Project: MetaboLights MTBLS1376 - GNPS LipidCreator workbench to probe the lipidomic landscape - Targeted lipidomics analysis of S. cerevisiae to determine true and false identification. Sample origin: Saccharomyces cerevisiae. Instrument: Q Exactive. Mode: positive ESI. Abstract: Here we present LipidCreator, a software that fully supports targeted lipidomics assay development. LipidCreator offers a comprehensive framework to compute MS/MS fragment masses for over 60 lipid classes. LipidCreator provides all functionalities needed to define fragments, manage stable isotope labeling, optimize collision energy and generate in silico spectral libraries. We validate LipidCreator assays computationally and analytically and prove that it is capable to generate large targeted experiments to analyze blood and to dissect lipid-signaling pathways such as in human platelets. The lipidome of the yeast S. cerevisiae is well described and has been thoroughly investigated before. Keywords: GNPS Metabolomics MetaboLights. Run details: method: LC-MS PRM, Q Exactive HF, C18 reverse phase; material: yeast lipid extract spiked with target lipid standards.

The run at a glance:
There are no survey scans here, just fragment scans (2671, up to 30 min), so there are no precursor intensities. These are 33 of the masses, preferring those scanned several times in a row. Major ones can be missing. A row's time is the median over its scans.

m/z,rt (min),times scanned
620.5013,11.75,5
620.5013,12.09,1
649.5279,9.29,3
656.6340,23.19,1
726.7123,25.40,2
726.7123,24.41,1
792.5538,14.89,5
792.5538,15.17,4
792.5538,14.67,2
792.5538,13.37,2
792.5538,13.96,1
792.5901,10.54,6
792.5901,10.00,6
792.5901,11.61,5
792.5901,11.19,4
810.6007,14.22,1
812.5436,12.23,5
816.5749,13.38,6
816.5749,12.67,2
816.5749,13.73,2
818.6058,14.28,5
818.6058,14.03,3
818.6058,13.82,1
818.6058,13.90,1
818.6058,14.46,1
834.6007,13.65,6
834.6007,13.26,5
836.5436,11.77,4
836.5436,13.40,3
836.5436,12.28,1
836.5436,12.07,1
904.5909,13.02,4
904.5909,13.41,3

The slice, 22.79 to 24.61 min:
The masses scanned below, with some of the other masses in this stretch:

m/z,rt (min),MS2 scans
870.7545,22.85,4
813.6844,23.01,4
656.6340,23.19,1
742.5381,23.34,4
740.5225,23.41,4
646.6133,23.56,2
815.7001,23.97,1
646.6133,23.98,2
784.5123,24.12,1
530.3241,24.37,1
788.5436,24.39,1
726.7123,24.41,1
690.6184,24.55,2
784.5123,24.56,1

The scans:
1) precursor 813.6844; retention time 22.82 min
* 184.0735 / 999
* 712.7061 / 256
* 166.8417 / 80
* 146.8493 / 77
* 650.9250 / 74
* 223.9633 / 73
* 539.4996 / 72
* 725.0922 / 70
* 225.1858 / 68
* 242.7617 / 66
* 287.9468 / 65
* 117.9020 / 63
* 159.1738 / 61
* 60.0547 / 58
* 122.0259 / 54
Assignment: SM 42:2;O2, C47H93N2O6P, [M+H]+; sphingomyelin by its class-specific fragments.
Peak assignments: 159.1738 = C10H23O+; 184.0735 = C5H15NO4P+; 225.1858 = C14H25O2+

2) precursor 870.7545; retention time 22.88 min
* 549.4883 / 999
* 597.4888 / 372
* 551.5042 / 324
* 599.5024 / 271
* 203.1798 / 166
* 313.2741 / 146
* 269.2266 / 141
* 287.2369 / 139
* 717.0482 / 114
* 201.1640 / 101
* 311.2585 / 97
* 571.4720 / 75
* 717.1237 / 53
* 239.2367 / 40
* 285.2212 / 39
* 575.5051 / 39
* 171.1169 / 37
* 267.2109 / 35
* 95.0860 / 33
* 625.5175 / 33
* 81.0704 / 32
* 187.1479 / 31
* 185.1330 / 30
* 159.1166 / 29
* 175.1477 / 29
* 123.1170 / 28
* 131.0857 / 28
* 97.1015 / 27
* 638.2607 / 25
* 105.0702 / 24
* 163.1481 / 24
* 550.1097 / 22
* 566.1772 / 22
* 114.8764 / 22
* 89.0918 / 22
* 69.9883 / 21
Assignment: [M+NH4]+ of TG 52:5, C55H96O6 (rule-based lipid annotation).
Peak assignments: 201.1640 = C15H21+; 203.1798 = C15H23+; 269.2266 = C20H29+; 287.2369 = C20H31O+; 311.2585 = C19H35O3+; 313.2741 = C19H37O3+; 549.4883 = C35H65O4+; 551.5042 = C35H67O4+; 571.4720 = C37H63O4+; 597.4888 = C39H65O4+; 599.5024 = C39H67O4+

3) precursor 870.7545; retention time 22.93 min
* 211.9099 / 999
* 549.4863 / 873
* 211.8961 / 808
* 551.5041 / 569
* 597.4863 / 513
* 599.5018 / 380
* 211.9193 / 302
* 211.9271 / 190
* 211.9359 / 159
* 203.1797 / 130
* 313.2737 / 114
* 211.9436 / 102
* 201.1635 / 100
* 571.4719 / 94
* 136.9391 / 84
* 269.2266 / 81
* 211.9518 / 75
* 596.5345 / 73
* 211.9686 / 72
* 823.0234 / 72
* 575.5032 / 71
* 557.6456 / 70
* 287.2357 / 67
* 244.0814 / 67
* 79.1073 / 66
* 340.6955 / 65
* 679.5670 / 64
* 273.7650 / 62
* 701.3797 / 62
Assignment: [M+NH4]+ of TG 52:5, C55H96O6 (rule-based lipid annotation).
Peak assignments: 201.1635 = C15H21+; 203.1797 = C15H23+; 244.0814 = C10H14NO6+; 269.2266 = C20H29+; 313.2737 = C19H37O3+; 551.5041 = C35H67O4+; 571.4719 = C37H63O4+; 575.5032 = C37H67O4+

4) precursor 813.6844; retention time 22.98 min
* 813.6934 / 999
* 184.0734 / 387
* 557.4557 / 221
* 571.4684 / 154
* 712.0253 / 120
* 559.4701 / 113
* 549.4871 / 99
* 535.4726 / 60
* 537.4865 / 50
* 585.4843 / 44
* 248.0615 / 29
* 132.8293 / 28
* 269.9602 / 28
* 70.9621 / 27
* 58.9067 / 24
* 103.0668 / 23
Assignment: [M+H]+ of SM 42:2;O2, C47H93N2O6P (rule-based lipid annotation).
Peak assignments: 184.0734 = C5H15NO4P+; 813.6934 = precursor

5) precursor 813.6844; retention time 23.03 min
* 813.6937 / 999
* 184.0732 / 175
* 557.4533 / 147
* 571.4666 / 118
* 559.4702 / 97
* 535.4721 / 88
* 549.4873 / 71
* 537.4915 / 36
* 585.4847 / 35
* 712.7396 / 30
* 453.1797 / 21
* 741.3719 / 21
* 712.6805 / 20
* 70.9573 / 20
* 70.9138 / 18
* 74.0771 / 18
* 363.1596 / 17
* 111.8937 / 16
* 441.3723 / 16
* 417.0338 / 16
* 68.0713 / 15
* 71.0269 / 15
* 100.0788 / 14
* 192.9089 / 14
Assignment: SM 42:2;O2, C47H93N2O6P, [M+H]+; sphingomyelin by its class-specific fragments.
Peak assignments: 184.0732 = C5H15NO4P+; 441.3723 = C30H49O2+; 813.6937 = precursor

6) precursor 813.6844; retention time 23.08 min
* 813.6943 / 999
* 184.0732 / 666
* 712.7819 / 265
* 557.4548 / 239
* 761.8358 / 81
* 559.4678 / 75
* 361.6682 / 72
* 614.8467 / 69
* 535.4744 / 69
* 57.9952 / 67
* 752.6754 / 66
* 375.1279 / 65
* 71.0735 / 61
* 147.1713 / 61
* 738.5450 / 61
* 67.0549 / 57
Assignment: Fragments are those of a sphingomyelin. Mass fits SM 42:2;O2, C47H93N2O6P, as [M+H]+. Sum composition; the individual chains are not resolved.
Peak assignments: 67.0549 = C5H7+; 184.0732 = C5H15NO4P+; 813.6943 = precursor

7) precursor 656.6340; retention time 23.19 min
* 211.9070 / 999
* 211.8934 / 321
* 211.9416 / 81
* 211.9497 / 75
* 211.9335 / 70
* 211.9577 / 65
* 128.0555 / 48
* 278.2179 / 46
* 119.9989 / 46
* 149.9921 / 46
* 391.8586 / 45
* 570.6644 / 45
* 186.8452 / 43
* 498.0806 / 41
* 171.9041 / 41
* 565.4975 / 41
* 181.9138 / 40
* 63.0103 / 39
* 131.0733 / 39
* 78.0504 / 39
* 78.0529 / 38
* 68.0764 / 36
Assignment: Reads as inorganic or metal-containing ion. (p = 0.65)

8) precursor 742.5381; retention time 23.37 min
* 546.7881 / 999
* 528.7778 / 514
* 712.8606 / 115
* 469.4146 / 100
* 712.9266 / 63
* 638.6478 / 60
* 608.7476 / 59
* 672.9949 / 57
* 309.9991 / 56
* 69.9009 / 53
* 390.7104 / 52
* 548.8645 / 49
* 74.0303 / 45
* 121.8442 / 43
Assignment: Tentative composition C41H77NO8P+. This scan alone may not settle the call. Some main peaks are unassigned, so the spectrum may be mixed.

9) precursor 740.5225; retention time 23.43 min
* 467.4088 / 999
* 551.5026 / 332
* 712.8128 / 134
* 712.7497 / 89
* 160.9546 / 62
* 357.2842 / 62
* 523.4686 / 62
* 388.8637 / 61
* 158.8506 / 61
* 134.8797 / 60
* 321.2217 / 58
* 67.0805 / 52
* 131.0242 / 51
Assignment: Tentative composition C41H75NO8P+. This scan alone may not settle the call. (p = 0.75).
Peak assignments: 321.2217 = C23H29O+; 467.4088 = C29H55O4+; 551.5026 = C35H67O4+

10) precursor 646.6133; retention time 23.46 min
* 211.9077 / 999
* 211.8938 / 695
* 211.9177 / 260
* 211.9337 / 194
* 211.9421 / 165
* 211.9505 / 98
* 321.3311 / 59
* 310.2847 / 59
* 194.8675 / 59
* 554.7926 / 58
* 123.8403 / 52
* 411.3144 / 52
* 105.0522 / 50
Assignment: Reads as inorganic or metal-containing ion. (p = 0.80)

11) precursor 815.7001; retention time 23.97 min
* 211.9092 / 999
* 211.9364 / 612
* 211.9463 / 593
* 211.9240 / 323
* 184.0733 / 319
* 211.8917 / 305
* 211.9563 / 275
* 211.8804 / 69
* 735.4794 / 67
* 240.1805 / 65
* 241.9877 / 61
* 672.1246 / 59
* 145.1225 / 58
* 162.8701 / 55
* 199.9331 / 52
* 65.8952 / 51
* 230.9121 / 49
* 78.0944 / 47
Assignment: Ion formula C47H96N2O6P+; adduct and structure open. Some main peaks are unassigned, so the spectrum may be mixed.

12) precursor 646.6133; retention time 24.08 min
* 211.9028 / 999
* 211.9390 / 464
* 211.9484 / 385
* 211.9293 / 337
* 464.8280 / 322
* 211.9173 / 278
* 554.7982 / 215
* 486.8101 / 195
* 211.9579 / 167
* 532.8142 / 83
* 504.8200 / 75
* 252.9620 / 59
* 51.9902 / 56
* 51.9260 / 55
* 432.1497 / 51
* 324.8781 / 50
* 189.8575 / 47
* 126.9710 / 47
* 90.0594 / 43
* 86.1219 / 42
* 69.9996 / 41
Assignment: Reads as inorganic or metal-containing ion. (p = 0.80)

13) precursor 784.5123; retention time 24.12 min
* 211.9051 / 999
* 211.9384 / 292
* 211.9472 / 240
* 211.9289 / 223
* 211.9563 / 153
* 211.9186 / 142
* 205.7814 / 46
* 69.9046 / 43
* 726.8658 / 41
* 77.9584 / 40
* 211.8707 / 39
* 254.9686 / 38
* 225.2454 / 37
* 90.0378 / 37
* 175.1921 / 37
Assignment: Tentative composition C42H75NO10P+. Some main peaks are unassigned, so the spectrum may be mixed.

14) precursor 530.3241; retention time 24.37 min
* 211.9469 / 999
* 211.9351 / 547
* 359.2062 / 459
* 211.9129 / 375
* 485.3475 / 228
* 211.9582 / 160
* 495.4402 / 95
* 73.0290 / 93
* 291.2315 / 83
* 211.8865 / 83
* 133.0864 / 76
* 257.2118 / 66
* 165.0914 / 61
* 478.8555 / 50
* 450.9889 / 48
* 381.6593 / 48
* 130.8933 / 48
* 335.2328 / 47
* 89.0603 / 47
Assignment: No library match. No confident formula. Fragments with one fitting formula: 165.0914 C10H13O2+, 133.0864 C6H13O3+.

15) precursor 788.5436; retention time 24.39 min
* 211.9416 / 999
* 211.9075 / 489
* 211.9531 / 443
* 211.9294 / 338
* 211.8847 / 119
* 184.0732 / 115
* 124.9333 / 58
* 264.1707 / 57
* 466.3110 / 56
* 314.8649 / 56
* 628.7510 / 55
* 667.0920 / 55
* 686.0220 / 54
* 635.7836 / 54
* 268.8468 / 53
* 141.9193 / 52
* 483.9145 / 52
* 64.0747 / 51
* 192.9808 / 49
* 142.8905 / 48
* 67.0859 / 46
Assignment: Tentative composition C42H79NO10P+. Some main peaks are unassigned, so the spectrum may be mixed.

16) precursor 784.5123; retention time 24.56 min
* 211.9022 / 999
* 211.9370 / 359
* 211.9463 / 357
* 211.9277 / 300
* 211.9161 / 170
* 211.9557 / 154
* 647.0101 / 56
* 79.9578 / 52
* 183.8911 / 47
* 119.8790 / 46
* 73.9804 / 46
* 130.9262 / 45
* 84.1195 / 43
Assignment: Tentative composition C42H75NO10P+. Some main peaks are unassigned, so the spectrum may be mixed.

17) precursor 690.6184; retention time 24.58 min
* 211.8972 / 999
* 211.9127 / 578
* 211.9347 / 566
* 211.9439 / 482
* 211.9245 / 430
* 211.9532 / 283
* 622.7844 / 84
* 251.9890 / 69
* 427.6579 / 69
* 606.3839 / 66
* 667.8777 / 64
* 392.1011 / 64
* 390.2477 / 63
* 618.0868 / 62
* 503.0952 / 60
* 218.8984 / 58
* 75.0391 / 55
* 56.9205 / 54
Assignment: Reads as inorganic or metal-containing ion. (p = 0.80)

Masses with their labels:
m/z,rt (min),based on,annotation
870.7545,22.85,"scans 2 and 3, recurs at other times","TG 52:5, C55H96O6 [M+NH4]+ (perhaps background, or a peak's tail)"
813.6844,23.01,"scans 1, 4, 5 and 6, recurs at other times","SM 42:2;O2, C47H93N2O6P [M+H]+ (perhaps background, or a peak's tail)"
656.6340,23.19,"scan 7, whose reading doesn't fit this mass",not assigned
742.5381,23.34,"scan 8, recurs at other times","tentatively C41H77NO8P+ (the spectrum may be mixed) (perhaps background, or a peak's tail)"
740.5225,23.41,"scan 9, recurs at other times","tentatively C41H75NO8P+ (perhaps background, or a peak's tail)"
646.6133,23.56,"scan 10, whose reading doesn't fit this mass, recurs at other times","not assigned (perhaps background, or a peak's tail)"
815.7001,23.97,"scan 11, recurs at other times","probably C47H96N2O6P+ (the spectrum may be mixed) (perhaps background, or a peak's tail)"
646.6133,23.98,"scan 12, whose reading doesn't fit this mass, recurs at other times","not assigned (perhaps background, or a peak's tail)"
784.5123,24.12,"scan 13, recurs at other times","tentatively C42H75NO10P+ (the spectrum may be mixed) (perhaps background, or a peak's tail)"
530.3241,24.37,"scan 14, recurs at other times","not assigned (perhaps background, or a peak's tail)"
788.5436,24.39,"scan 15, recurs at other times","tentatively C42H79NO10P+ (the spectrum may be mixed) (perhaps background, or a peak's tail)"
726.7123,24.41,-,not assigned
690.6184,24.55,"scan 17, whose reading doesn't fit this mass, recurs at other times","not assigned (perhaps background, or a peak's tail)"
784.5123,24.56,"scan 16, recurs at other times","tentatively C42H75NO10P+ (the spectrum may be mixed) (perhaps background, or a peak's tail)"